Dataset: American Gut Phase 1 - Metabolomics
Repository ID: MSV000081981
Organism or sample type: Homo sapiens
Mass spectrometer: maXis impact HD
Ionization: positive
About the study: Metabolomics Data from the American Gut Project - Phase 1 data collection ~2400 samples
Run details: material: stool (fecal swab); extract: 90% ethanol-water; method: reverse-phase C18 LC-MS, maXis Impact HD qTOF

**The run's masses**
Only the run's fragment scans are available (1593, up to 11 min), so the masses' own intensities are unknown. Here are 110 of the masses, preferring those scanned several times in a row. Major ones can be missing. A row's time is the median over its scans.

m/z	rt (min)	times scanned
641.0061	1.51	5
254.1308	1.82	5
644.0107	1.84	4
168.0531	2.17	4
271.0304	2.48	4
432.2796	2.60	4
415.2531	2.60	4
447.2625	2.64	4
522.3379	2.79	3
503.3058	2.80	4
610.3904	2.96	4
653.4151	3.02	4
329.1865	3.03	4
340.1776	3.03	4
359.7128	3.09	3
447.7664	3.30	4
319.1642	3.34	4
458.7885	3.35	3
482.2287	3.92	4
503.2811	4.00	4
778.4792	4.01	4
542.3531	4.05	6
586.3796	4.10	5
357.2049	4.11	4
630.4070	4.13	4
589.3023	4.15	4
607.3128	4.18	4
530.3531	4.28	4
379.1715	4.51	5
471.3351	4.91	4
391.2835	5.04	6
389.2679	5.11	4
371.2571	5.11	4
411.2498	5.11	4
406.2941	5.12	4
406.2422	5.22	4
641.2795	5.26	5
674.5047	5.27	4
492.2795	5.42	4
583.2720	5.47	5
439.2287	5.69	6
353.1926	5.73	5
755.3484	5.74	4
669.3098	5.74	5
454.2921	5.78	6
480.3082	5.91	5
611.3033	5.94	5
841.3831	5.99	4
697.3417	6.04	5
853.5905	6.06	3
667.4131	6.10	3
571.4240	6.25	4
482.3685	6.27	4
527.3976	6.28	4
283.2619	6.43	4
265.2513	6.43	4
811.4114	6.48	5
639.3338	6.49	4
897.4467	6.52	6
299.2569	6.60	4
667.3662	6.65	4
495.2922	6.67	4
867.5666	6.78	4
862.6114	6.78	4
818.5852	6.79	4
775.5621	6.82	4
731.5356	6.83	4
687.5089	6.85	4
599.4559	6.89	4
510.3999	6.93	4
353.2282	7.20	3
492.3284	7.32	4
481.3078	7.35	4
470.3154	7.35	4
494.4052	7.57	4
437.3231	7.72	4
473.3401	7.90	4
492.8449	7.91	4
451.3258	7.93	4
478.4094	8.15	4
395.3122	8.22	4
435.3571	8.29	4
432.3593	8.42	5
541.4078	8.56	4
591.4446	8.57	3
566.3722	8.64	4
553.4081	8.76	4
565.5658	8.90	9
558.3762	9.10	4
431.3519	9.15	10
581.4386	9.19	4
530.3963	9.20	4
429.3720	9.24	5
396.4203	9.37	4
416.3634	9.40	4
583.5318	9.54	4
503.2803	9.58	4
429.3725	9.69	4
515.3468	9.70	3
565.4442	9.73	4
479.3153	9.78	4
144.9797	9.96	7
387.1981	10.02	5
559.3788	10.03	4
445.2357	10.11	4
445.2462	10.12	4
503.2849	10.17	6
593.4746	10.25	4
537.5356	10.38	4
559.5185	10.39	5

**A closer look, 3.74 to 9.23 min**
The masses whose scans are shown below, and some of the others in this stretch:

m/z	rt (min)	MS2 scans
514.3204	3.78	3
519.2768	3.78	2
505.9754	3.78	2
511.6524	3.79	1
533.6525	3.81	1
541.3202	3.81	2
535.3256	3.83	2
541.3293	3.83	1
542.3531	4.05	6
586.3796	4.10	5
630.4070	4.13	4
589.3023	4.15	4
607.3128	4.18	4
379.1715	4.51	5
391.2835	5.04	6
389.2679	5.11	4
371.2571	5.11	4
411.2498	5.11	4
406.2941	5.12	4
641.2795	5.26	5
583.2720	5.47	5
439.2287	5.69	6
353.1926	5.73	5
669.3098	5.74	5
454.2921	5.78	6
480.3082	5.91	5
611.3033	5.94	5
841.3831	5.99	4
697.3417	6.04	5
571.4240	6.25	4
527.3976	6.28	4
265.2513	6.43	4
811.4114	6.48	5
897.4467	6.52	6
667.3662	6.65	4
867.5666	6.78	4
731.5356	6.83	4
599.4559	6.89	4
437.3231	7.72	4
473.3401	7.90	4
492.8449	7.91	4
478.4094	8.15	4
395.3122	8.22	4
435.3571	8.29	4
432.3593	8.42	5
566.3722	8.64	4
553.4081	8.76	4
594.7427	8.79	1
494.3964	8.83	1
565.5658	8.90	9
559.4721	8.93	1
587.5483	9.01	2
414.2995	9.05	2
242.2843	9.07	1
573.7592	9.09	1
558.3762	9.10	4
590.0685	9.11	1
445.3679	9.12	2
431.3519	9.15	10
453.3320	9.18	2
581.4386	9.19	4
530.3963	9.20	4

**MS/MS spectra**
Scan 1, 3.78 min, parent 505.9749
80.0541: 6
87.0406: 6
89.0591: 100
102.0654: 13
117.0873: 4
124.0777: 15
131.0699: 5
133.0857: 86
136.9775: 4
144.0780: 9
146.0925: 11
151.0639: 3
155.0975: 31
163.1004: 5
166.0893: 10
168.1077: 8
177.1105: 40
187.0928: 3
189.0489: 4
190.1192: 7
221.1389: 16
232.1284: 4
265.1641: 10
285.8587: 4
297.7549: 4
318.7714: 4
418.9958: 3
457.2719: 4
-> Low-mass fragments fit 102.0654 C3H8N3O+, 89.0591 C4H9O2+.

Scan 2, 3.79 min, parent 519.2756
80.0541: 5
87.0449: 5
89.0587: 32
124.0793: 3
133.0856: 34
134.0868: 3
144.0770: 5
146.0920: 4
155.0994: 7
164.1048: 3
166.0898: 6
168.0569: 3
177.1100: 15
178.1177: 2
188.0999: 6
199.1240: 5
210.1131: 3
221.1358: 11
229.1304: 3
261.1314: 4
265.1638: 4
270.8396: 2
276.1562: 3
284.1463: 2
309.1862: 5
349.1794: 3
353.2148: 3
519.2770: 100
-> C23H44NaO11+; most likely C23H44O11 as [M+Na]+. No structure assigned. Another ion of the same compound would help confirm this. Confidence 0.81.
Peak assignments:
- 519.2770 C23H44NaO11+ precursor
- 353.2148 C16H33O8+
- 265.1638 C12H25O6+
- 133.0856 C6H13O3+
- 89.0587 C4H9O2+

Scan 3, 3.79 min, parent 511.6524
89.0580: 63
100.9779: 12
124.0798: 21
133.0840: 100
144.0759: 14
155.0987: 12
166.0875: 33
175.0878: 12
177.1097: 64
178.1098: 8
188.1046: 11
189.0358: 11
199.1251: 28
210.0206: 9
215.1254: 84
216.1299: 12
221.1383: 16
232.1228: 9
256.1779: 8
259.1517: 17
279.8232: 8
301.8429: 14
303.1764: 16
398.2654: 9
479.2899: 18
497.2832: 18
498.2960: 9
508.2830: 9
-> Low-mass fragments fit 144.0759 C5H10N3O2+.

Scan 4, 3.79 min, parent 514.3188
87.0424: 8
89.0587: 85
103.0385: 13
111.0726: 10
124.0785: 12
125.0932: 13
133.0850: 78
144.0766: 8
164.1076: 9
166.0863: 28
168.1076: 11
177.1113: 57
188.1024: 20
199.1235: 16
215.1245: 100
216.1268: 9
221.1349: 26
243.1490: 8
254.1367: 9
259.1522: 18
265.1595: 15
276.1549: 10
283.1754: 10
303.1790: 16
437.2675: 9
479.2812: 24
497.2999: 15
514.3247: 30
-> Elutes with scan 2, and together they fit one molecule, C23H44O11, as [M+Na]+ there and [M+NH4]+ here. The ion is then C23H48NO11+.
Peak assignments:
- 514.3247 C23H48NO11+ precursor
- 479.2812 C23H43O10+
- 283.1754 C12H27O7+
- 265.1595 C19H21O+
- 259.1522 C13H23O5+
- 254.1367 C13H20NO4+
- 166.0863 C9H12NO2+
- 164.1076 C10H14NO+
- 133.0850 C6H13O3+
- 103.0385 C4H7O3+
- 89.0587 C4H9O2+

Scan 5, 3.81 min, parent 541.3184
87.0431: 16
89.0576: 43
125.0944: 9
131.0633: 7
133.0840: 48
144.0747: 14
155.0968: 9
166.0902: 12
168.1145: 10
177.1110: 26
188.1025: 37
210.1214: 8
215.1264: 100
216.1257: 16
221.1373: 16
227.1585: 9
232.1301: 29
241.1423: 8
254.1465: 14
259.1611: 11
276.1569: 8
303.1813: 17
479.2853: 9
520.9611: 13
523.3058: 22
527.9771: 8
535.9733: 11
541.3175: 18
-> Best ion formula, uncertain: C25H49O12+. This scan alone may not settle the call.

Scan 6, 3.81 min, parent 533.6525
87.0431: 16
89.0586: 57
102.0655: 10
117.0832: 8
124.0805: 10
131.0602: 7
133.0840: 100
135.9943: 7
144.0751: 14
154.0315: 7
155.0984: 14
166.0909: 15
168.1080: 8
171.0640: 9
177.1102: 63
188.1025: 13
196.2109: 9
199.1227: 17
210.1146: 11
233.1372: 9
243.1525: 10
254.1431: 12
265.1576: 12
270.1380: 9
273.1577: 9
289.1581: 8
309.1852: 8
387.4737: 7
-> Low-mass fragments fit 131.0602 C8H7N2+, 102.0655 C3H8N3O+, 89.0586 C4H9O2+, 87.0431 C4H7O2+.

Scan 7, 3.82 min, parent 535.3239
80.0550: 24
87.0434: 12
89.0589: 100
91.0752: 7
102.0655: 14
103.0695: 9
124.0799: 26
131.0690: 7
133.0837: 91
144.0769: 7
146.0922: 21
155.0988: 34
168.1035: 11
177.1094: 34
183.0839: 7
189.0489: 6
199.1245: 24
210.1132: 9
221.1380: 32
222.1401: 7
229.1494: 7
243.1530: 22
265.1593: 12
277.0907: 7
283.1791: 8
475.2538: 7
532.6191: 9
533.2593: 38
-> Low-mass fragments fit 102.0655 C3H8N3O+, 91.0752 C4H11O2+, 89.0589 C4H9O2+, 87.0434 C4H7O2+.

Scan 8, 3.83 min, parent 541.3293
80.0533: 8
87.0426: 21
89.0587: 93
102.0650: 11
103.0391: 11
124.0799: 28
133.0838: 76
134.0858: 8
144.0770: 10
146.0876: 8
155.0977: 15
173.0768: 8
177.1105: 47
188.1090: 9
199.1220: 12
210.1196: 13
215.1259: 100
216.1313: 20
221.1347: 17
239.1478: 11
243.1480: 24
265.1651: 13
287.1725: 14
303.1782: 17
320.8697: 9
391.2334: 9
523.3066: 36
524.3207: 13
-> Low-mass fragments fit 103.0391 C4H7O3+, 102.0650 C3H8N3O+, 89.0587 C4H9O2+.

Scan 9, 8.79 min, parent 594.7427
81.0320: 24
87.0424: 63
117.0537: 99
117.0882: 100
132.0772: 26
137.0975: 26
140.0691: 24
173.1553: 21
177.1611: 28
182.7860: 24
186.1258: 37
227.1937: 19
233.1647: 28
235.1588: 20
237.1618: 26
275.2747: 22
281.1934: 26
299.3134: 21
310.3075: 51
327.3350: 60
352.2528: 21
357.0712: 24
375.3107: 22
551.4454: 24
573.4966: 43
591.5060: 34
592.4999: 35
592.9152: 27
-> Low-mass fragments fit 117.0537 C5H9O3+.

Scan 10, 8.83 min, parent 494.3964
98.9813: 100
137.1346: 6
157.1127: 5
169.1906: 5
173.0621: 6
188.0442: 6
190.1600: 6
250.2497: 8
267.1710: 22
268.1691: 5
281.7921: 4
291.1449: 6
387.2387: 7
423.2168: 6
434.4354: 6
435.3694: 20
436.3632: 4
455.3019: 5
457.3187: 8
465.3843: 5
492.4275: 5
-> Best ion formula, uncertain: C26H57NO5P+. This scan alone may not settle the call. Some main peaks are unassigned, so the spectrum may be mixed.

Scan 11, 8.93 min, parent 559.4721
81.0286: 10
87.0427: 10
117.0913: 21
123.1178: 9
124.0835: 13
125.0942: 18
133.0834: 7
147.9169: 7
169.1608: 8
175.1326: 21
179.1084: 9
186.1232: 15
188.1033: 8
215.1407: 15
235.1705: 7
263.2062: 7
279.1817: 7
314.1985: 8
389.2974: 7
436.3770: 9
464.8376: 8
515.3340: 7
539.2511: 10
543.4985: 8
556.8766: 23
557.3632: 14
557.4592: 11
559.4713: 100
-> Best ion formula, uncertain: C36H63O4+. This scan alone may not settle the call.

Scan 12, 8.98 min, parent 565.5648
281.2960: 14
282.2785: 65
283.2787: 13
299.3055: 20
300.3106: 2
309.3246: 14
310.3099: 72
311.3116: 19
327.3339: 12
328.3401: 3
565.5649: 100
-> Likely N-[2-(hexadecanoylamino)ethyl]octadecanamide, CCCCCCCCCCCCCCCCCC(=O)NCCNC(=O)CCCCCCCCCCCCCCC or a close isomer (C36H72N2O2, [M+H]+). Confidence 0.73. Class: Fatty Acyls.
Peak assignments:
- 565.5649 C36H73N2O2+ precursor
- 310.3099 C20H40NO+
- 309.3246 C20H41N2+
- 299.3055 C18H39N2O+
- 282.2785 C18H36NO+
- 281.2960 C18H37N2+

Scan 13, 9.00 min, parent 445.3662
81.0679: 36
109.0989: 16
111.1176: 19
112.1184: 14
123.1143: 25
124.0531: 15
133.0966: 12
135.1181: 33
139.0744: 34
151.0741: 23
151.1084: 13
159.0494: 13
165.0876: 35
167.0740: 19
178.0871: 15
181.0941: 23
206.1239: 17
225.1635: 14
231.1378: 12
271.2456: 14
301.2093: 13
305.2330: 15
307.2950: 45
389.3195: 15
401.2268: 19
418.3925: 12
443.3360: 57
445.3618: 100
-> Low-mass fragments fit 133.0966 C5H13N2O2+, 111.1176 C8H15+.

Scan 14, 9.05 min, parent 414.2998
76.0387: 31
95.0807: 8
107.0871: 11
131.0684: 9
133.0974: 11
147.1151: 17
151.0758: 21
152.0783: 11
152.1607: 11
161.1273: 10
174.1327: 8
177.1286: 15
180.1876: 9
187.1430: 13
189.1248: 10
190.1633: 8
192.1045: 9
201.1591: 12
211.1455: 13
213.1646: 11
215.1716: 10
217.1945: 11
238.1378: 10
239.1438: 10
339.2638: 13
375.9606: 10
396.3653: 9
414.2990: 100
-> Composition C26H40NO3+; not identified further.

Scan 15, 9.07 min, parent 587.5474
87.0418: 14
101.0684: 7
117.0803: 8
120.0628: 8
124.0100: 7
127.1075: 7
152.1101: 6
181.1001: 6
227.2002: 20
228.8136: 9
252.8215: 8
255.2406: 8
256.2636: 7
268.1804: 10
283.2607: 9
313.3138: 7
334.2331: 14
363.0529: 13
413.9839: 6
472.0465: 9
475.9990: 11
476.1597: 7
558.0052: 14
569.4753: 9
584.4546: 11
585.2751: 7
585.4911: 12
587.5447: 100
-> Best ion formula, uncertain: C36H72N2NaO2+. Another ion of the same compound would help confirm this.

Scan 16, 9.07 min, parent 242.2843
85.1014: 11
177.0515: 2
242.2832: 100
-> Composition C16H36N+; not identified further. This scan alone may not settle the call. Confidence 0.98.
Peak assignments:
- 242.2832 C16H36N+ precursor
- 85.1014 C6H13+

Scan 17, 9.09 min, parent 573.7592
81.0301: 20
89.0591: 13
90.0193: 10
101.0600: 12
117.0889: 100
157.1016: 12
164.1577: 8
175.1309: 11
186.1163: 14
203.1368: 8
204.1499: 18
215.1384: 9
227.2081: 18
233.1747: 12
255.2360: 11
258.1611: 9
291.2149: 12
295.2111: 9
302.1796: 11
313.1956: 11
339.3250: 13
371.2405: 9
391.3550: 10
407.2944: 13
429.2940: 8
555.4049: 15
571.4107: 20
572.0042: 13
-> Low-mass fragments fit 157.1016 C12H13+, 101.0600 C5H9O2+, 89.0591 C4H9O2+.

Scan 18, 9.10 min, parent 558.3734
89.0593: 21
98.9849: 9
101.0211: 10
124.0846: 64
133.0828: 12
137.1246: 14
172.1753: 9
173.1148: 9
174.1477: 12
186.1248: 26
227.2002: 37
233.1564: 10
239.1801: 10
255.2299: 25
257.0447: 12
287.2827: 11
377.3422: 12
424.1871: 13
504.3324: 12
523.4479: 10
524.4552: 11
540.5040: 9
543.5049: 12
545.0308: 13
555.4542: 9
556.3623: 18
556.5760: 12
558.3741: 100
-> Low-mass fragments fit 89.0593 C4H9O2+.

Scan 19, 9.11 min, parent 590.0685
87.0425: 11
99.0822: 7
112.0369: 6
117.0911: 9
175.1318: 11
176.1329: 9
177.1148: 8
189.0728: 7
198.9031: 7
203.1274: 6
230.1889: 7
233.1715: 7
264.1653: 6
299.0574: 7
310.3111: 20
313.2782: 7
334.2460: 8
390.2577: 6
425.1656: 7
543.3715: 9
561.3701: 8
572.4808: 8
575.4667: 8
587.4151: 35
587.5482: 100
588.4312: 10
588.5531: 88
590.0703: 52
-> Reads as inorganic or metal-containing ion. This scan alone may not settle the call. Confidence 0.76.

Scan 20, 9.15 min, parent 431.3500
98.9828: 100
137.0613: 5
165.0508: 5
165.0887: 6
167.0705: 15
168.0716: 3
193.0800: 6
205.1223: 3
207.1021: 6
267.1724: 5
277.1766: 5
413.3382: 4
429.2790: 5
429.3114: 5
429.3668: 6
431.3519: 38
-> Best ion formula, uncertain: C28H47O3+. This scan alone may not settle the call. Some main peaks are unassigned, so the spectrum may be mixed.

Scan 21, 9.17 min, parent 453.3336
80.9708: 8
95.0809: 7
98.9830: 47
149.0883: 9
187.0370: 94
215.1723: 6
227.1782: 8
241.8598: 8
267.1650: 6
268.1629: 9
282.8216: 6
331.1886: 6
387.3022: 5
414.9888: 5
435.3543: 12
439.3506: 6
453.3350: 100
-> Best ion formula, uncertain: C30H45O3+. This scan alone may not settle the call. Some main peaks are unassigned, so the spectrum may be mixed.

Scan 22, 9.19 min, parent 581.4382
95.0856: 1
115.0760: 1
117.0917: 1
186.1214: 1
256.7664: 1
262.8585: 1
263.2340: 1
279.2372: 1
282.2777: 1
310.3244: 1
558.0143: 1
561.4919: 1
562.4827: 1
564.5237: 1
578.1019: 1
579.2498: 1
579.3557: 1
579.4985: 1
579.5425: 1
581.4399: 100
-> Best ion formula, uncertain: C32H62NaO7+. Another ion of the same compound would help confirm this.

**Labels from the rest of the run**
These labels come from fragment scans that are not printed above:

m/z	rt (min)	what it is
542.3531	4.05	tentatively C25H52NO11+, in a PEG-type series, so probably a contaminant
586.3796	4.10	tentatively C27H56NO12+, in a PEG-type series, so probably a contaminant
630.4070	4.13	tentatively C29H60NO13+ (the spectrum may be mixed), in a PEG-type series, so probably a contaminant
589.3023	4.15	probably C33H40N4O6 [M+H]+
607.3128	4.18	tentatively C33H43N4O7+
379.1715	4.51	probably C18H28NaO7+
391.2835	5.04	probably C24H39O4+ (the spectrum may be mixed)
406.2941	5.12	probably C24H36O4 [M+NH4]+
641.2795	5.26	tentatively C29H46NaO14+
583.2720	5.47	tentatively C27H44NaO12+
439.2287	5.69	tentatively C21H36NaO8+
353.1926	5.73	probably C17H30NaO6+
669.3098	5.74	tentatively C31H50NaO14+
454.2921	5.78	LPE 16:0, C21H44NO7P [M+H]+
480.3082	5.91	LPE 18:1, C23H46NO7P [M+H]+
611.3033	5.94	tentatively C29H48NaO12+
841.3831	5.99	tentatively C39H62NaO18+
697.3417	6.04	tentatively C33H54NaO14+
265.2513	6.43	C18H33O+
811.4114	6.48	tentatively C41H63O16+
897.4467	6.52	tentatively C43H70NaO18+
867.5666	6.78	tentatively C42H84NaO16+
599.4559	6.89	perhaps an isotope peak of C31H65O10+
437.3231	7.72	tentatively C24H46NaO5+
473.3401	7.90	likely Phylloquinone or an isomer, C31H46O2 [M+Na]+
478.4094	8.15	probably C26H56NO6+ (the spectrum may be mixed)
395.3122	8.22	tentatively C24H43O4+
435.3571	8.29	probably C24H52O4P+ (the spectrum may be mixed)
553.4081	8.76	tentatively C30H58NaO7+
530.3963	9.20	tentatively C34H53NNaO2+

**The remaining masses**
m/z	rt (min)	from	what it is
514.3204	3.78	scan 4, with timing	probably [M+NH4]+ of the molecule that gives 519.2768 (C23H44O11)
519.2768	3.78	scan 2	probably C23H44O11 [M+Na]+
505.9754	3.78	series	likely a PEG-type polymer or detergent, one of a series 44.026 Da apart in neutral mass
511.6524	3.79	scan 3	unlabelled
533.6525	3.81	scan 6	unlabelled
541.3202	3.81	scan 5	tentatively C25H49O12+, in a PEG-type series, so probably a contaminant
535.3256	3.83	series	likely a PEG-type polymer or detergent, one of a series 44.026 Da apart in neutral mass
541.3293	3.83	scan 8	unlabelled
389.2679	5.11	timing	probably [M+H]+ of the molecule that gives 406.2941 (C24H36O4)
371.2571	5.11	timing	probably [M+H-H2O]+ of the molecule that gives 406.2941 (C24H36O4)
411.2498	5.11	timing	probably [M+Na]+ of the molecule that gives 406.2941 (C24H36O4)
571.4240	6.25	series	likely a PEG-type polymer or detergent, one of a series 44.026 Da apart in neutral mass
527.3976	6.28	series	likely a PEG-type polymer or detergent, one of a series 44.026 Da apart in neutral mass
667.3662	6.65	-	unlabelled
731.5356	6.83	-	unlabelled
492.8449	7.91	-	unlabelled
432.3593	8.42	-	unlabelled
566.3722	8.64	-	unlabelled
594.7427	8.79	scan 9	unlabelled
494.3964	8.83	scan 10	tentatively C26H57NO5P+ (the spectrum may be mixed)
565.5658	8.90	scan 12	likely N-[2-(hexadecanoylamino)ethyl]octadecanamide or an isomer, C36H72N2O2 [M+H]+, usually a lab contaminant
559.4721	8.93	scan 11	tentatively C36H63O4+
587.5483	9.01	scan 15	tentatively C36H72N2NaO2+
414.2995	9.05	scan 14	probably C26H40NO3+
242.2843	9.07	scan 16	probably C16H36N+
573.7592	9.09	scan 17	unlabelled
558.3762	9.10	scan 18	unlabelled
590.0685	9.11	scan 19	probably an inorganic or metal-containing ion
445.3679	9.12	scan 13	unlabelled
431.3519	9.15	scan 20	tentatively C28H47O3+ (the spectrum may be mixed)
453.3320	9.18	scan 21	tentatively C30H45O3+ (the spectrum may be mixed)
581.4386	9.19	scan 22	tentatively C32H62NaO7+

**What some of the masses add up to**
- At 3.78 min, 2 masses probably come from one molecule, C23H44O11: 519.2768 [M+Na]+ and 514.3204 [M+NH4]+.
- At 5.12 min, 4 masses probably come from one molecule, C24H36O4: 406.2941 [M+NH4]+, 389.2679 [M+H]+, 411.2498 [M+Na]+ and 371.2571 [M+H-H2O]+.